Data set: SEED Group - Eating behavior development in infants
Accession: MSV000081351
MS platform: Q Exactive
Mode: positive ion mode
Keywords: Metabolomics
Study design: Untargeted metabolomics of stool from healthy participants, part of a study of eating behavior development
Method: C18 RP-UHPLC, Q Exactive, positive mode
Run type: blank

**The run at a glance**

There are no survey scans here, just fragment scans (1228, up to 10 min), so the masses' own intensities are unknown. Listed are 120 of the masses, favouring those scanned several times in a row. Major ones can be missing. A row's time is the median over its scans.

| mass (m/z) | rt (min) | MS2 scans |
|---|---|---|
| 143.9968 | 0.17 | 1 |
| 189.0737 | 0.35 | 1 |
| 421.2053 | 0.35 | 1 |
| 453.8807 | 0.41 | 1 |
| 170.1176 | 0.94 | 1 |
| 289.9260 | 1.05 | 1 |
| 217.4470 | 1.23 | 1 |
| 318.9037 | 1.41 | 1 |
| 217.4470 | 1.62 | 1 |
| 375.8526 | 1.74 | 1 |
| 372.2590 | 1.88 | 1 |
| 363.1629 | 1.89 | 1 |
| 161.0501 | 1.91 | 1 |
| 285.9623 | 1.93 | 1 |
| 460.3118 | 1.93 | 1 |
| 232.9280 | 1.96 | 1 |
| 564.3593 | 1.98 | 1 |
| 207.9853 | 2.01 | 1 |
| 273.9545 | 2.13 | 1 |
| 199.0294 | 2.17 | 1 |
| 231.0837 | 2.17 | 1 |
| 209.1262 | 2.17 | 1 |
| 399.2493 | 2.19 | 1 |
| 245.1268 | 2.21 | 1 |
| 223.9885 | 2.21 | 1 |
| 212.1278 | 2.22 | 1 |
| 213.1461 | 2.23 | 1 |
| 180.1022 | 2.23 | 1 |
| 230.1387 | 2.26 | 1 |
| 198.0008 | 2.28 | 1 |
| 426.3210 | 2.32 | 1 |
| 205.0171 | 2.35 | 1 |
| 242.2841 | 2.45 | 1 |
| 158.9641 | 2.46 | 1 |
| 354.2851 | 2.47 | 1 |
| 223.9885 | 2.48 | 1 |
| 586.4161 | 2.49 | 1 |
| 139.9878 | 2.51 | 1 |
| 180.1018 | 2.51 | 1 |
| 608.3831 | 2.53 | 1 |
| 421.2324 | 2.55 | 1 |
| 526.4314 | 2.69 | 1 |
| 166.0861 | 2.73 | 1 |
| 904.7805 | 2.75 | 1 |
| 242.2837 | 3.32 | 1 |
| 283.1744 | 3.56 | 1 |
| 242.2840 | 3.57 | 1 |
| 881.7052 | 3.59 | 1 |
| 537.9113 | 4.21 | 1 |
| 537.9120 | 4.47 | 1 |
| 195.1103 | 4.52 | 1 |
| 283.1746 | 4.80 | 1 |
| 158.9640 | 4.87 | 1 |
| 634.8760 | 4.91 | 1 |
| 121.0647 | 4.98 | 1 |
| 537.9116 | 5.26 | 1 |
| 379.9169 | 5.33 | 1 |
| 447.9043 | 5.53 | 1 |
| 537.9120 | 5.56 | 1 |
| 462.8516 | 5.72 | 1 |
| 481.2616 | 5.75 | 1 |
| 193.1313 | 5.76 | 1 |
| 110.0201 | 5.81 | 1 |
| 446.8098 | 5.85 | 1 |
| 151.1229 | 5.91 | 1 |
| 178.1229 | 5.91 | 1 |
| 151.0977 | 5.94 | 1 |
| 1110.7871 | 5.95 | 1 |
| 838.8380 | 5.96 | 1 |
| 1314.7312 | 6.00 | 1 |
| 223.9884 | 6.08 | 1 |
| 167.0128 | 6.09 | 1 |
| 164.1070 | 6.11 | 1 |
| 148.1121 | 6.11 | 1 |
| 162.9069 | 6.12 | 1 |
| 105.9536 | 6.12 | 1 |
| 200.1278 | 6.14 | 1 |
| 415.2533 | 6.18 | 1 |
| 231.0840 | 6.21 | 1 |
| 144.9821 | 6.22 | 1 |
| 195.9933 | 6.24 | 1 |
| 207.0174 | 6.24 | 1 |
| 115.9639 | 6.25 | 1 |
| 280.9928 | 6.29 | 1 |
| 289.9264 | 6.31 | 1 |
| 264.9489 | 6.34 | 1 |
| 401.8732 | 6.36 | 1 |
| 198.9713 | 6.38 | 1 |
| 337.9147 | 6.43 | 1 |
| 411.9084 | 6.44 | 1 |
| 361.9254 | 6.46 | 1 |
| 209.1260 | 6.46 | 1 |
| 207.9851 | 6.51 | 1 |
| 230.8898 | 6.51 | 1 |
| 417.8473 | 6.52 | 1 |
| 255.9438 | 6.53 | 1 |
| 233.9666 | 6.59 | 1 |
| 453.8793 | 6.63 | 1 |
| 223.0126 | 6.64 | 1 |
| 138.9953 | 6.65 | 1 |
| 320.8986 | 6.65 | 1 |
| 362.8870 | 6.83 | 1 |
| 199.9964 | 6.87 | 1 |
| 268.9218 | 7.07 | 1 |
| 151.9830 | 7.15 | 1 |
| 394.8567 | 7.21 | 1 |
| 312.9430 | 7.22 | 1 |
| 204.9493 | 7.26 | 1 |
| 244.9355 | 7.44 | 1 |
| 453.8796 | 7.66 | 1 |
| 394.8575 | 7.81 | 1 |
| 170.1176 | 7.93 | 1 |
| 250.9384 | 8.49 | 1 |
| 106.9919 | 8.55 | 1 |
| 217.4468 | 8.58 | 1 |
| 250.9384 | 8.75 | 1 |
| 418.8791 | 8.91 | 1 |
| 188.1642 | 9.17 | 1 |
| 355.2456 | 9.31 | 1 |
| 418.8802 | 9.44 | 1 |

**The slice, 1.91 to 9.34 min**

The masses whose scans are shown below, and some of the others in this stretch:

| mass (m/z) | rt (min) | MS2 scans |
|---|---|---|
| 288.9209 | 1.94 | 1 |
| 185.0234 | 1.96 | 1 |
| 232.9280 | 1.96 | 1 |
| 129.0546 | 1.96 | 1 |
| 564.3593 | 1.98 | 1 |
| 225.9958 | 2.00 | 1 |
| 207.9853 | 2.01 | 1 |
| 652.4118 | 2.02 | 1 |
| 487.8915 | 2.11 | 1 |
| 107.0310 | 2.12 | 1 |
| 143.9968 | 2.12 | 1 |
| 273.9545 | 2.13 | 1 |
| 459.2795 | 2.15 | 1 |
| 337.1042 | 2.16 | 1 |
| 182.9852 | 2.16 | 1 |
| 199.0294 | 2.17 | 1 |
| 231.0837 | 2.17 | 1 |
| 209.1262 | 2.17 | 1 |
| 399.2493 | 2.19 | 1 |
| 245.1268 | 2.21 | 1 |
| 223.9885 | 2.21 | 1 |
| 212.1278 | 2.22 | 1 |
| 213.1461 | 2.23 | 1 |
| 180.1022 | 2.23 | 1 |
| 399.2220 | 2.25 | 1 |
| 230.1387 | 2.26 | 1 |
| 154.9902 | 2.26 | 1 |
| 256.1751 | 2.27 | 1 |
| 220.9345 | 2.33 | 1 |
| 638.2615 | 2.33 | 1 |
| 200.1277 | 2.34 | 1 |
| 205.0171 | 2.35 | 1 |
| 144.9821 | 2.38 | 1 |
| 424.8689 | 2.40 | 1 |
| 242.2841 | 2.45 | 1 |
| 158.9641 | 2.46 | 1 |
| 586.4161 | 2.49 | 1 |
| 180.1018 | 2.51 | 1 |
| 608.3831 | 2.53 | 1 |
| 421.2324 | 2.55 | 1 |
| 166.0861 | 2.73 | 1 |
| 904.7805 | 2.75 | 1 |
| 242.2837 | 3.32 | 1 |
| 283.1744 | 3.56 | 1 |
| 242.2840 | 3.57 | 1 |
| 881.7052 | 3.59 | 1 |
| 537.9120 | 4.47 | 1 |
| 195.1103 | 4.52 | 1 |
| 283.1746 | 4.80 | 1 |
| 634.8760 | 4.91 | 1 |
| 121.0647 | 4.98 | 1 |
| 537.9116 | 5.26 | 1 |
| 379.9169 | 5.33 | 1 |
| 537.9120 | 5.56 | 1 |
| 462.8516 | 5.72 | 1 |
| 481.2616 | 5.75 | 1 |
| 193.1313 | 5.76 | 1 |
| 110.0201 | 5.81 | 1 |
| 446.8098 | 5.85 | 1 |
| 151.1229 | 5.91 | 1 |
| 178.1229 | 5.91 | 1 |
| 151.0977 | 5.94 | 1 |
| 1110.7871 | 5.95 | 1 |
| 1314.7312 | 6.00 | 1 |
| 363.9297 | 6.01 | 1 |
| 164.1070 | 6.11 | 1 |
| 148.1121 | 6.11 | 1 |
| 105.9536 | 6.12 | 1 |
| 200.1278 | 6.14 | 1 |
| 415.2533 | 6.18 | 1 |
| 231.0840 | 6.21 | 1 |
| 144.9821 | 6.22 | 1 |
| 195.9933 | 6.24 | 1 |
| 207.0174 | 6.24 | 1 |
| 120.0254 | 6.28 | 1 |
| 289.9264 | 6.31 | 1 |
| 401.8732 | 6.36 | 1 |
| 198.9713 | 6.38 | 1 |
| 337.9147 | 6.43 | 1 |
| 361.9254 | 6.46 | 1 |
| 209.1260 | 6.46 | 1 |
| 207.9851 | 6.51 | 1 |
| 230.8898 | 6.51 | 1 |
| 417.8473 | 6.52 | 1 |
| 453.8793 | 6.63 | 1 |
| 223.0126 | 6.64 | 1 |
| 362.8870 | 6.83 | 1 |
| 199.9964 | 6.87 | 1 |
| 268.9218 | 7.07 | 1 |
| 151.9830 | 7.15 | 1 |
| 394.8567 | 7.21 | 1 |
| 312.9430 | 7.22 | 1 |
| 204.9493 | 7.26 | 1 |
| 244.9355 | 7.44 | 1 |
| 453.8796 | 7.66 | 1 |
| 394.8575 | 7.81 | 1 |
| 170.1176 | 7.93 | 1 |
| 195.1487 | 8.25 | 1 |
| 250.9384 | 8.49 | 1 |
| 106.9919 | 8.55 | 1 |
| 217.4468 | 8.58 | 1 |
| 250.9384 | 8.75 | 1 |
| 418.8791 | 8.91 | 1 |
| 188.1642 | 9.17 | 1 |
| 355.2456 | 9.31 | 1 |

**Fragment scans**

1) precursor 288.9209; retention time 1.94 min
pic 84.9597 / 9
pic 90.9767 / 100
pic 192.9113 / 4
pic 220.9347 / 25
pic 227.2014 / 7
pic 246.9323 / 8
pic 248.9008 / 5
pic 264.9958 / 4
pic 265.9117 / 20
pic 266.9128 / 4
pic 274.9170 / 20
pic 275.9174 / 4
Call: Likely inorganic or metal-containing ion.

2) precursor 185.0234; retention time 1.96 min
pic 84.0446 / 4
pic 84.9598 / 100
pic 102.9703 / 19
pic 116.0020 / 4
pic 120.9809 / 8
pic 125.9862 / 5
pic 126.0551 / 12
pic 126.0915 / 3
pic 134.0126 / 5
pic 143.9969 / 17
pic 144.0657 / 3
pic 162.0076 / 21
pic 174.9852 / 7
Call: Reads as calcium adduct ion (CaC5H9N2O3+).

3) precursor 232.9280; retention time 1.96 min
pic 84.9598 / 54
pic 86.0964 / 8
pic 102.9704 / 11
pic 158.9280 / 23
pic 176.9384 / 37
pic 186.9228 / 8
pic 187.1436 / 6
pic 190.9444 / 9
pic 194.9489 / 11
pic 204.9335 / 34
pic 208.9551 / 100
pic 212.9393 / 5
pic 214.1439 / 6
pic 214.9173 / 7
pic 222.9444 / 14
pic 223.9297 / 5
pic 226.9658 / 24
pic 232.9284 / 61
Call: Likely inorganic or metal-containing ion.

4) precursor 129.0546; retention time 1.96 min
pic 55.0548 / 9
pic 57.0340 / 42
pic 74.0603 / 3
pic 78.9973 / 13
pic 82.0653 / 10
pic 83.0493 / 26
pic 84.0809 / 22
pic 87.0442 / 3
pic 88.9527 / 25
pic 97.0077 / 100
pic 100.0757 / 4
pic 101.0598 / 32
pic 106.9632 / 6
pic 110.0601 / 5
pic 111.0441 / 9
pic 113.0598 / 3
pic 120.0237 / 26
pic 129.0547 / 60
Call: Mass differences fit CO to 101.0598, CH2O2 to 83.0493. By mass alone: 111.0441 C6H7O2+, 101.0598 C5H9O2+, 83.0493 C5H7O+, 57.0340 C3H5O+, 55.0548 C4H7+.

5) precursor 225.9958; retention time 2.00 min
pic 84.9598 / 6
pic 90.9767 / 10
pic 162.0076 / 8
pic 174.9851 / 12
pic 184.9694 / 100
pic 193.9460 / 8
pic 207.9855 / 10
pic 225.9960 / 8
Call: Likely inorganic or metal-containing ion.

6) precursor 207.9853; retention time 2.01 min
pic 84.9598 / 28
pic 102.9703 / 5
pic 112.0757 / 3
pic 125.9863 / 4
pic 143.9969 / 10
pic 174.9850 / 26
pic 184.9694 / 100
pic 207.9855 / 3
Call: Likely inorganic or metal-containing ion.

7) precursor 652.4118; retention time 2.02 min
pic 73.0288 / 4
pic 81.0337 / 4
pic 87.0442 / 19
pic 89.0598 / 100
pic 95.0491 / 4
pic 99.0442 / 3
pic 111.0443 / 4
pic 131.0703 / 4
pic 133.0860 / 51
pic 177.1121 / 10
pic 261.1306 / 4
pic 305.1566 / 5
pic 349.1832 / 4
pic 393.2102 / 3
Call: [M+NH4]+ of C28H58O15; best candidate, uncertain: HO-PEG14-OH, OCCOCCOCCOCCOCCOCCOCCOCCOCCOCCOCCOCCOCCOCCO. Class: Organooxygen compounds.
Ranked candidates for C28H58O15 [M+NH4]+:
  HO-PEG14-OH, OCCOCCOCCOCCOCCOCCOCCOCCOCCOCCOCCOCCOCCOCCO (67%)
  none of these (33%)
Peak formulas, by exact mass:
  87.0442 C4H7O2+
  89.0598 C4H9O2+
  95.0491 C6H7O+
  131.0703 C6H11O3+
  133.0860 C6H13O3+
  177.1121 C8H17O4+

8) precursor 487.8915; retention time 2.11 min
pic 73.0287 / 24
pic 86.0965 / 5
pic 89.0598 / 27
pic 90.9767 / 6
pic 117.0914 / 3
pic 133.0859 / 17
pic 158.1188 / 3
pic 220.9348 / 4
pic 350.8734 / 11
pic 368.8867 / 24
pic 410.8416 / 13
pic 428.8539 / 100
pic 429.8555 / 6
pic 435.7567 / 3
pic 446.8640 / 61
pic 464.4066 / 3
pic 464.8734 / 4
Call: Likely inorganic or metal-containing ion.

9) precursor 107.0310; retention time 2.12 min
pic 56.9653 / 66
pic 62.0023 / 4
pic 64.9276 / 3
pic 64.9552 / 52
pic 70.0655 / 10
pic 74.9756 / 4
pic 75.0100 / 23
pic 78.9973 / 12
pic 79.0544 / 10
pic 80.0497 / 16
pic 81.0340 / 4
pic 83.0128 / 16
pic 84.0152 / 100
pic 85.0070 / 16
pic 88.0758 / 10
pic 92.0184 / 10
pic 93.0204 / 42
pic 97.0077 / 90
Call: Unassigned.

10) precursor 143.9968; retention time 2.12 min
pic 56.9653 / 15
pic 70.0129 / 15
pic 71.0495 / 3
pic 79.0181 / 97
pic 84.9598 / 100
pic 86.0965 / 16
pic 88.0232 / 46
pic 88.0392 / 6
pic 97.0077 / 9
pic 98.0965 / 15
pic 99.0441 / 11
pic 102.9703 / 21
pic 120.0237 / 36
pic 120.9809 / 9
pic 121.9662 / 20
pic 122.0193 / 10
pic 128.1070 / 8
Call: Likely inorganic or metal-containing ion. A better scan would help confirm this.

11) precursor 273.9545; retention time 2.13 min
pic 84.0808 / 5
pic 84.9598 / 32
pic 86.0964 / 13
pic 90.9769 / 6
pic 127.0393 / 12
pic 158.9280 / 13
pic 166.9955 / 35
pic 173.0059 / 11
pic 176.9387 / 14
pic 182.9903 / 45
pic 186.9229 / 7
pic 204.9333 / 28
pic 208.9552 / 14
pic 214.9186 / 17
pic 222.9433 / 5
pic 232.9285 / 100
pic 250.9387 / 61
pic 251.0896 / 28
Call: Likely inorganic or metal-containing ion.

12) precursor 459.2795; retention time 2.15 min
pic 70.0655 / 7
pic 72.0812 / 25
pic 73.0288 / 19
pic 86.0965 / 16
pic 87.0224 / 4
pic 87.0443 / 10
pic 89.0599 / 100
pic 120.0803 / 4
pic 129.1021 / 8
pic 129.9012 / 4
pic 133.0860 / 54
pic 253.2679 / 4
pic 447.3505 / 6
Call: By mass alone: 133.0860 C6H13O3+, 89.0599 C4H9O2+, 87.0443 C4H7O2+, 86.0965 C5H12N+, 73.0288 C3H5O2+, 72.0812 C4H10N+, 70.0655 C4H8N+.

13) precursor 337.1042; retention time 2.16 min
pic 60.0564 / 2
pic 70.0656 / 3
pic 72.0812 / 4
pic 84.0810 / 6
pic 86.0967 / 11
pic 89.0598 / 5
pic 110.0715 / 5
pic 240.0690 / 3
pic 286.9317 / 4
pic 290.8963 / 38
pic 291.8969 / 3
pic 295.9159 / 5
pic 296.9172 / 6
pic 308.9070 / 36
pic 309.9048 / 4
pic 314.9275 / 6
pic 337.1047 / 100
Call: By mass alone: 89.0598 C4H9O2+, 86.0967 C5H12N+, 84.0810 C5H10N+, 72.0812 C4H10N+, 70.0656 C4H8N+.

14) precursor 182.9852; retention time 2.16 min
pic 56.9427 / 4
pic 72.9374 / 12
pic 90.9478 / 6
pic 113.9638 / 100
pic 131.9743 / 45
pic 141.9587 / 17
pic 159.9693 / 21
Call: Likely inorganic or metal-containing ion.

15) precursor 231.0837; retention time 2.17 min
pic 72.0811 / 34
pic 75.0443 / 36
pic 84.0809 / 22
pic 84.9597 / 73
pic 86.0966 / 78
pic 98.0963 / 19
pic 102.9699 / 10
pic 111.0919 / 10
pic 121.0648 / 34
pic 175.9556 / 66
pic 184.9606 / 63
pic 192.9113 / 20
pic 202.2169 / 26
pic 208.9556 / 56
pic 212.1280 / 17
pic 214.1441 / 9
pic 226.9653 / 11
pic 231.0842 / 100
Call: By mass alone: 121.0648 C8H9O+, 111.0919 C6H11N2+, 84.0809 C5H10N+, 75.0443 C3H7O2+, 72.0811 C4H10N+.

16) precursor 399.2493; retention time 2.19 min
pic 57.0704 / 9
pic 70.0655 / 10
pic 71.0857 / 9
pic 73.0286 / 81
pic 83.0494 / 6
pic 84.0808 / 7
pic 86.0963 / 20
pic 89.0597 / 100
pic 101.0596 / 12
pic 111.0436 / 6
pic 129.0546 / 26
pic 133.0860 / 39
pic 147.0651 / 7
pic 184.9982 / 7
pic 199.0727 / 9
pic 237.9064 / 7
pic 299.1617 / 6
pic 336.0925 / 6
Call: By mass alone: 133.0860 C6H13O3+, 89.0597 C4H9O2+, 86.0963 C5H12N+, 84.0808 C5H10N+, 83.0494 C5H7O+, 73.0286 C3H5O2+, 71.0857 C5H11+, 70.0655 C4H8N+, 57.0704 C4H9+. Tentative formulas, best first: C20H35N2O6+, score 0.17.

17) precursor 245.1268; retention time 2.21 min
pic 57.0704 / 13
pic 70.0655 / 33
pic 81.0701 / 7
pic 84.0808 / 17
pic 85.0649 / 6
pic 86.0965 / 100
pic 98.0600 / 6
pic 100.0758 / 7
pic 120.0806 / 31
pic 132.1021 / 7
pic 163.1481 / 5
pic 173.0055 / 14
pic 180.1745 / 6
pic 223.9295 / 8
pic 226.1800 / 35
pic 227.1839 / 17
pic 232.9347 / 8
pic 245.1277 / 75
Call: Ion formula probably C14H17N2O2+. A better scan would help confirm this.
Ranked candidates for C14H16N2O2 [M+H]+:
  CCC1NC(C(=O)O)Cc2c1[nH]c1ccccc21 (18%)
  CC1(C)NC(C(=O)O)Cc2c1[nH]c1ccccc21 (10%)
  none of these (72%)
Peak formulas, by exact mass:
  57.0704 C4H9+ loss of C10H8N2O2
  70.0655 C4H8N+ loss of C10H9NO2
  81.0701 C6H9+ loss of C8H8N2O2
  84.0808 C5H10N+ loss of C9H7NO2
  85.0649 C5H9O+ loss of C9H8N2O
  86.0965 C5H12N+ loss of C9H5NO2
  98.0600 C5H8NO+ loss of C9H9NO
  100.0758 C5H10NO+ loss of C9H7NO
  120.0806 C8H10N+ loss of C6H7NO2
  245.1277 C14H17N2O2+ (precursor)

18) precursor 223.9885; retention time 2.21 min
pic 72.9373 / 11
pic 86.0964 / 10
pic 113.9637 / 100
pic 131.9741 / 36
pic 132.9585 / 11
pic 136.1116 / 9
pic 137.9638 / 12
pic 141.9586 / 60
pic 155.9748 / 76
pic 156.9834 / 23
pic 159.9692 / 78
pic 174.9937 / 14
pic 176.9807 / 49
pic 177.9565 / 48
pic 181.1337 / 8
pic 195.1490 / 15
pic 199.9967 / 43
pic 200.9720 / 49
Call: Likely inorganic or metal-containing ion.

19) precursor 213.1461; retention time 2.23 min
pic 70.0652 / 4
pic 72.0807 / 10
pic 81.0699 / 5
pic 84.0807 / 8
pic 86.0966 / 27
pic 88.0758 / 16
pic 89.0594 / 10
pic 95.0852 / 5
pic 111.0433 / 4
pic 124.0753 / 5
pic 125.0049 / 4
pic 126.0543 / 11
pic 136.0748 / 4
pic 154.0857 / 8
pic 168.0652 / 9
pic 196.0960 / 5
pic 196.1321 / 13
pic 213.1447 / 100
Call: By mass alone: 89.0594 C4H9O2+.

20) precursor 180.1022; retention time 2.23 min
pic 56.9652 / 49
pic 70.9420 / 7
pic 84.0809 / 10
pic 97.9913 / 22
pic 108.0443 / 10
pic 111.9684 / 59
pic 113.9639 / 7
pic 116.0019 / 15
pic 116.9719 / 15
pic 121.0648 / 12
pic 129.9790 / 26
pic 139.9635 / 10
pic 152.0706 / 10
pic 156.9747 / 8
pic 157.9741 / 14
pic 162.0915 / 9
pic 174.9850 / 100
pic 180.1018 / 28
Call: C10H14NO2+; most likely C10H13NO2 as [M+H]+. No structure assigned. Some main peaks are unassigned, so the spectrum may be mixed.

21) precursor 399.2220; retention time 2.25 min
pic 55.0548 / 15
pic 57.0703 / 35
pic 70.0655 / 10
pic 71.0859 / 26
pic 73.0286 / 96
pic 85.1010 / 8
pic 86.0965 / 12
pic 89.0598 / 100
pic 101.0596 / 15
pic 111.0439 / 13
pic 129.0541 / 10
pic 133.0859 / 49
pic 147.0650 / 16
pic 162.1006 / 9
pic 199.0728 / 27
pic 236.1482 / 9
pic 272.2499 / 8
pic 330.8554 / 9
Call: By mass alone: 89.0598 C4H9O2+, 86.0965 C5H12N+, 85.1010 C6H13+, 73.0286 C3H5O2+, 71.0859 C5H11+, 70.0655 C4H8N+, 57.0703 C4H9+, 55.0548 C4H7+.

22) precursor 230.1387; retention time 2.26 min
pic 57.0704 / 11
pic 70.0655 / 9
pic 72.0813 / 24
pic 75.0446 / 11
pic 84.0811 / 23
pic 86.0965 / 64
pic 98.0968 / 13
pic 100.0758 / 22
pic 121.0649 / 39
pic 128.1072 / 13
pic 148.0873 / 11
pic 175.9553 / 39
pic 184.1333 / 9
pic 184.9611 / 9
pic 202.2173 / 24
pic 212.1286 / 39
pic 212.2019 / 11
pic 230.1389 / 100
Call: Composition C11H20NO4+; not identified further. A better scan would help confirm this.
Peak formulas, by exact mass:
  57.0704 C4H9+ loss of C7H11NO4
  70.0655 C4H8N+ loss of C7H12O4
  72.0813 C4H10N+ loss of C7H10O4
  75.0446 C3H7O2+ loss of C8H13NO2
  84.0811 C5H10N+ loss of C6H10O4
  86.0965 C5H12N+ loss of C6H8O4
  98.0968 C6H12N+ loss of C5H8O4
  100.0758 C5H10NO+ loss of C6H10O3
  121.0649 C8H9O+
  128.1072 C7H14NO+ loss of C4H6O3
  184.1333 C10H18NO2+ loss of CH2O2
  212.1286 C11H18NO3+ loss of H2O
  230.1389 C11H20NO4+ (precursor)

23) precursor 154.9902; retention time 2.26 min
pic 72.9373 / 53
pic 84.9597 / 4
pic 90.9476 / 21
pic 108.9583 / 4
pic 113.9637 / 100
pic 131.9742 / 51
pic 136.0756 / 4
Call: Likely inorganic or metal-containing ion.

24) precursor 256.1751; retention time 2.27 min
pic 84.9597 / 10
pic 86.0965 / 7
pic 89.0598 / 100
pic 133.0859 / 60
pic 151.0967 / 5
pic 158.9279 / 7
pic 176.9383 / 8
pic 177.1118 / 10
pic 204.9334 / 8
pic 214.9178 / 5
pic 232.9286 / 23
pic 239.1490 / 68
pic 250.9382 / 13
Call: Likely pentaethylene glycol, OCCOCCOCCOCCOCCO or a close isomer (C10H22O6, [M+NH4]+). Class: Organooxygen compounds.
Ranked candidates for C10H22O6 [M+NH4]+:
  pentaethylene glycol, OCCOCCOCCOCCOCCO (41%)
  none of these (59%)
Peak formulas, by exact mass:
  89.0598 C4H9O2+
  133.0859 C6H13O3+
  151.0967 C6H15O4+ loss of C4H11NO2
  177.1118 C8H17O4+
  239.1490 C10H23O6+ loss of NH3

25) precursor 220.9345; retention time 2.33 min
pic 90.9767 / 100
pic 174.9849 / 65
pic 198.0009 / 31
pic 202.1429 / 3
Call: Likely inorganic or metal-containing ion.

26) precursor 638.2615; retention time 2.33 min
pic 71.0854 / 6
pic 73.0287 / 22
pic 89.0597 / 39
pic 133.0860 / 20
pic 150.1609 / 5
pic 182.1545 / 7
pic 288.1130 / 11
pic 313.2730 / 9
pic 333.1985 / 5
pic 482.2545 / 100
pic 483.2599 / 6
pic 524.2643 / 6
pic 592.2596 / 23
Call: By mass alone: 133.0860 C6H13O3+, 89.0597 C4H9O2+, 73.0287 C3H5O2+, 71.0854 C5H11+.

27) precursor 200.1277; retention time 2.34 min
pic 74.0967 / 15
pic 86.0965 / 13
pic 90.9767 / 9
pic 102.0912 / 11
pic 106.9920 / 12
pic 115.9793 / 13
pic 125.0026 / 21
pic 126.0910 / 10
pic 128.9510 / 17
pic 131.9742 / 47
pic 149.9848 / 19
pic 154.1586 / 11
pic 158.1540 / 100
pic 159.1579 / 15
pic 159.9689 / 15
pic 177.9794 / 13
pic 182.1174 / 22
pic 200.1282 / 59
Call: C10H18NO3+; most likely C10H17NO3 as [M+H]+. No structure assigned. Some main peaks are unassigned, so the spectrum may be mixed.

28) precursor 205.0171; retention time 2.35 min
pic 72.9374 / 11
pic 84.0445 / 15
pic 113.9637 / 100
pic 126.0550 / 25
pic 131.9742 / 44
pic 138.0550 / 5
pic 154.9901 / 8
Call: Likely inorganic or metal-containing ion. A better scan would help confirm this.

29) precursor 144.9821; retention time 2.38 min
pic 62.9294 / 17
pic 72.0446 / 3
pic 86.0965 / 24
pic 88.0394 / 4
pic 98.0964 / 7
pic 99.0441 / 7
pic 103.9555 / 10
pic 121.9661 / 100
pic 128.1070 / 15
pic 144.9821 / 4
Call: Likely inorganic or metal-containing ion.

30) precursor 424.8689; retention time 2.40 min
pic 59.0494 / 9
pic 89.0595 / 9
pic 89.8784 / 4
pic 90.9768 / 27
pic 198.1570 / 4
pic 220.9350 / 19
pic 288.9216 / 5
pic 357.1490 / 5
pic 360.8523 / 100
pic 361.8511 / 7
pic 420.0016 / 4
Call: Likely inorganic or metal-containing ion.

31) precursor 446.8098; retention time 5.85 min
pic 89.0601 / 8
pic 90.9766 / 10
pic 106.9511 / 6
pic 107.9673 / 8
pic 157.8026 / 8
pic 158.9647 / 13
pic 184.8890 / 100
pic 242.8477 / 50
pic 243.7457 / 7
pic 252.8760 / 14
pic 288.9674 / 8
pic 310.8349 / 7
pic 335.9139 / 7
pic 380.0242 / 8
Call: Likely inorganic or metal-containing ion.

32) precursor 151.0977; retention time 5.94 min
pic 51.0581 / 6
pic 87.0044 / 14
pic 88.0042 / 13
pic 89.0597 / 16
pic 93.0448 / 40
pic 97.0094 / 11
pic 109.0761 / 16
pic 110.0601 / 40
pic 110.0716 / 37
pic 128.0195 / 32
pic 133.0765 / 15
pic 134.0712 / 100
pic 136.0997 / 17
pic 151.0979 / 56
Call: Ion formula probably C7H11N4+. This ion alone may not settle the call.
Peak formulas, by exact mass:
  93.0448 C5H5N2+ loss of C2H6N2
  109.0761 C6H9N2+ loss of CH2N2
  110.0716 C5H8N3+ loss of C2H3N
  134.0712 C7H8N3+ loss of NH3
  151.0979 C7H11N4+ (precursor)

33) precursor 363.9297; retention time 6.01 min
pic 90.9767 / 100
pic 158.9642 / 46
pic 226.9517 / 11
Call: Likely inorganic or metal-containing ion.

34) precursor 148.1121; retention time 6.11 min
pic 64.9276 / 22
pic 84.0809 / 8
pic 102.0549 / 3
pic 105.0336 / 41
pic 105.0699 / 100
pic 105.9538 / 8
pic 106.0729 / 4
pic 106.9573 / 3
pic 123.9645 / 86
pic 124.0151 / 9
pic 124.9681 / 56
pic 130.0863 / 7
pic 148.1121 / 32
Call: Ion formula probably C10H14N+. Possibly formed in the source. Some main peaks are unassigned, so the spectrum may be mixed.

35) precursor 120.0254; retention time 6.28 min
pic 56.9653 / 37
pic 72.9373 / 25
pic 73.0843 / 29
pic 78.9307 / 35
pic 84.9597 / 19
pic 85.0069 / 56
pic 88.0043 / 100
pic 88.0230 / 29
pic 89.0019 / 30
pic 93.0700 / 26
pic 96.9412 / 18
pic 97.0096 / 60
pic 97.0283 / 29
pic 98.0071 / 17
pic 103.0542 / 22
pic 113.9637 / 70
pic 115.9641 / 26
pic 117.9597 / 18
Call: No confident match or formula.

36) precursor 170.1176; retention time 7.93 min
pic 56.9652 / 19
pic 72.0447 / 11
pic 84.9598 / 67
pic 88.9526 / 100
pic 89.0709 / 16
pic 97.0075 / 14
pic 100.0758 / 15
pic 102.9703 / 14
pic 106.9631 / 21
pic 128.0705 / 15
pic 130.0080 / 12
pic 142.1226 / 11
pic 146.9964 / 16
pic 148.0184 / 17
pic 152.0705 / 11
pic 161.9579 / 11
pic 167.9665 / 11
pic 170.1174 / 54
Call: Ion formula probably C9H16NO2+. Some main peaks are unassigned, so the spectrum may be mixed.

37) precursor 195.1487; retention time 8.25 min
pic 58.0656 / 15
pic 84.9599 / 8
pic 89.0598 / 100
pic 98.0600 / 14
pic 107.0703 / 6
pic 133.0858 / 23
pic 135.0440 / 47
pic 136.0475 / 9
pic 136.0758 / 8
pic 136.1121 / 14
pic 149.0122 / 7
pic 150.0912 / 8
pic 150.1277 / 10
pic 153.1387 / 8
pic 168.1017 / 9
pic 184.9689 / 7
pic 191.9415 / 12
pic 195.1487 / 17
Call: Ion formula probably C11H19N2O+.

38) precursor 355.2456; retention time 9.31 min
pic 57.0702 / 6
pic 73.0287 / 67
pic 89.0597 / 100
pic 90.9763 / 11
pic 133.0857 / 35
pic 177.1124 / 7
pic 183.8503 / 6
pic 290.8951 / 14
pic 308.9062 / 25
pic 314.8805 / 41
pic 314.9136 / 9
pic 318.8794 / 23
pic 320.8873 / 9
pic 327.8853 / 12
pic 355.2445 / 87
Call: By mass alone: 89.0597 C4H9O2+, 73.0287 C3H5O2+, 57.0702 C4H9+.

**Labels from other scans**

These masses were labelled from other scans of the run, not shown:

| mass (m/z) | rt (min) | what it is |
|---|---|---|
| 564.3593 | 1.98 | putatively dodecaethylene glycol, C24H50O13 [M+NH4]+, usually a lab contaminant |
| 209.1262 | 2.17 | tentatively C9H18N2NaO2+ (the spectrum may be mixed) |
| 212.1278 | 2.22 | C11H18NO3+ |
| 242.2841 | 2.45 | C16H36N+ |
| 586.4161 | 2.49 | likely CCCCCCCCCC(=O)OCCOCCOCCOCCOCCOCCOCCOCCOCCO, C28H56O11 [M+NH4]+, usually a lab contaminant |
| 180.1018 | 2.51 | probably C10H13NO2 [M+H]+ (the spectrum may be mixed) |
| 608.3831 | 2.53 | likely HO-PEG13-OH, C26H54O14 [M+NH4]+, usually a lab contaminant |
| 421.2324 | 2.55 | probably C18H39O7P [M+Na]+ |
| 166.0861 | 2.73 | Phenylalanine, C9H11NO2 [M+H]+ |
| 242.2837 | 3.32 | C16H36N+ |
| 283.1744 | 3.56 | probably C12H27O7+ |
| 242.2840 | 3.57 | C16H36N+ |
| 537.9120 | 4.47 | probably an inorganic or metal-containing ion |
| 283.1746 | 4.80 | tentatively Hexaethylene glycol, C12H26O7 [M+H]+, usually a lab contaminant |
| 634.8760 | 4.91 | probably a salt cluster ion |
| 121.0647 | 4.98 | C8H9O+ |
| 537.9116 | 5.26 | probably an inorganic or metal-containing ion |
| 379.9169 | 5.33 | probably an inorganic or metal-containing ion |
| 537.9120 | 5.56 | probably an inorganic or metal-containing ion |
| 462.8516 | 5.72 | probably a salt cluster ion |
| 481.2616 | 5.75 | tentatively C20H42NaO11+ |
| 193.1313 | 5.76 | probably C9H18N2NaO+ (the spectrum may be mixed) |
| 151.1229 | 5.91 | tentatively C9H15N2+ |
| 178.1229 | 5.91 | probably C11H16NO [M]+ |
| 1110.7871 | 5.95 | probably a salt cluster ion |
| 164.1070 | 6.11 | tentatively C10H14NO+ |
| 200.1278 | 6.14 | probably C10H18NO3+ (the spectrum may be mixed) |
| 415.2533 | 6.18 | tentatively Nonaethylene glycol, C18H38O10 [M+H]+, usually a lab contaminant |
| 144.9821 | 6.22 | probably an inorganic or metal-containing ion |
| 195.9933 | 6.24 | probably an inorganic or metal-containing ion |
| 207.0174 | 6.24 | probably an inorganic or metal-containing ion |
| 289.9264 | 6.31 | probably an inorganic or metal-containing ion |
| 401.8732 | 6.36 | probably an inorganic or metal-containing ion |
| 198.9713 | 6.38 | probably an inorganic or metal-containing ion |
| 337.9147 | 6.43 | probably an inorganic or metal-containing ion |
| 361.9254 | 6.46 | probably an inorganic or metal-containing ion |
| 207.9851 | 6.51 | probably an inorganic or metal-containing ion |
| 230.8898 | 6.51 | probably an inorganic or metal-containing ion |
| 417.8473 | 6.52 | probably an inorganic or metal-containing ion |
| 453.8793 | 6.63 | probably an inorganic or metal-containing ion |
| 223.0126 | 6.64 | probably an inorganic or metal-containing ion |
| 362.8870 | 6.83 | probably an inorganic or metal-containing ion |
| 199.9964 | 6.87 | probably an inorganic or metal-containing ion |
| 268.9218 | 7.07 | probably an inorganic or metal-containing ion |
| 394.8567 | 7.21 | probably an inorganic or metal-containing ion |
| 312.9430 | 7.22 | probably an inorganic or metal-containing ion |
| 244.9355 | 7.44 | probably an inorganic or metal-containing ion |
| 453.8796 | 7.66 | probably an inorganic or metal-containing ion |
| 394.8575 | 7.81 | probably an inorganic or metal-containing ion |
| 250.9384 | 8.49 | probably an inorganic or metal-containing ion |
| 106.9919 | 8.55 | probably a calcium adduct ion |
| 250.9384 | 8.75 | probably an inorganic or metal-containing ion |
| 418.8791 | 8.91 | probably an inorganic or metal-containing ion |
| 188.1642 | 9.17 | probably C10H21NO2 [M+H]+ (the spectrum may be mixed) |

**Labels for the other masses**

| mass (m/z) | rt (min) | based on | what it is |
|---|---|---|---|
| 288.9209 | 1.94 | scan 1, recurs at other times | probably an inorganic or metal-containing ion (perhaps background, or a peak's tail) |
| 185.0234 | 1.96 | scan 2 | probably a calcium adduct ion |
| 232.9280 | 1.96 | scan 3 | probably an inorganic or metal-containing ion |
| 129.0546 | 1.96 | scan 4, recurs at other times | unknown (perhaps background, or a peak's tail) |
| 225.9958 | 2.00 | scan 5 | probably an inorganic or metal-containing ion |
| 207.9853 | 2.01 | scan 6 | probably an inorganic or metal-containing ion |
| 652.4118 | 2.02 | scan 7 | tentatively HO-PEG14-OH, C28H58O15 [M+NH4]+, usually a lab contaminant |
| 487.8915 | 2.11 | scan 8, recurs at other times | probably an inorganic or metal-containing ion (perhaps background, or a peak's tail) |
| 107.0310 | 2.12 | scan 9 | unknown |
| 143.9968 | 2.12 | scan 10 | probably an inorganic or metal-containing ion |
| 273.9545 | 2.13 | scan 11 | probably an inorganic or metal-containing ion |
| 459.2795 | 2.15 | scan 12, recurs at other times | unknown (perhaps background, or a peak's tail) |
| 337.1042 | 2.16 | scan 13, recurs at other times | unknown (perhaps background, or a peak's tail) |
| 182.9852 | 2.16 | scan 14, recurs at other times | probably an inorganic or metal-containing ion (perhaps background, or a peak's tail) |
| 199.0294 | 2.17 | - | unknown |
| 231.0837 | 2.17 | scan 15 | unknown |
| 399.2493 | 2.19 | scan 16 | unknown |
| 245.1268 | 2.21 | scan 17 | tentatively C14H17N2O2+ |
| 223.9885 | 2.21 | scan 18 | probably an inorganic or metal-containing ion |
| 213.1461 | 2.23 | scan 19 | unknown |
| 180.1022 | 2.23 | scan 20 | probably C10H13NO2 [M+H]+ (the spectrum may be mixed) |
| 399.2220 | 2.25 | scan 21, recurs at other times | unknown (perhaps background, or a peak's tail) |
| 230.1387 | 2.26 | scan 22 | probably C11H20NO4+ |
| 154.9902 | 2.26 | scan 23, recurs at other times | probably an inorganic or metal-containing ion (perhaps background, or a peak's tail) |
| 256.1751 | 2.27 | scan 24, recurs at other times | likely pentaethylene glycol or an isomer, C10H22O6 [M+NH4]+, usually a lab contaminant (perhaps background, or a peak's tail) |
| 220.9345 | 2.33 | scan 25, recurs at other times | probably an inorganic or metal-containing ion (perhaps background, or a peak's tail) |
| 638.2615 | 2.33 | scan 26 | unknown |
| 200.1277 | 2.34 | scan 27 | probably C10H17NO3 [M+H]+ (the spectrum may be mixed) |
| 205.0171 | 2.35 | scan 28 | probably an inorganic or metal-containing ion |
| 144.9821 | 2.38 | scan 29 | probably an inorganic or metal-containing ion |
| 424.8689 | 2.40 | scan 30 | probably an inorganic or metal-containing ion |
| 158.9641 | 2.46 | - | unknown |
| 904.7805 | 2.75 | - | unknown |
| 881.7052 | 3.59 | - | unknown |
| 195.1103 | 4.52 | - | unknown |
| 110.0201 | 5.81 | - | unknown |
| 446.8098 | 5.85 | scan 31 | probably an inorganic or metal-containing ion |
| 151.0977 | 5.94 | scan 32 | tentatively C7H11N4+ |
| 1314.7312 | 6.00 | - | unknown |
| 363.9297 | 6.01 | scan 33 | probably an inorganic or metal-containing ion |
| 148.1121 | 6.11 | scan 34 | tentatively C10H14N+ (the spectrum may be mixed) |
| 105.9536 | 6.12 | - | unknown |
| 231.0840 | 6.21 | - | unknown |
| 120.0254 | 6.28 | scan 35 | unknown |
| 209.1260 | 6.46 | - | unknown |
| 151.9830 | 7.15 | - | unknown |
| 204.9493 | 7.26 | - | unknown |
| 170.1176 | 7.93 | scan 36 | tentatively C9H16NO2+ (the spectrum may be mixed) |
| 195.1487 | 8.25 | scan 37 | tentatively C11H19N2O+ |
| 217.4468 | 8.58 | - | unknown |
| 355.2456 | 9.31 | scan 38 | unknown |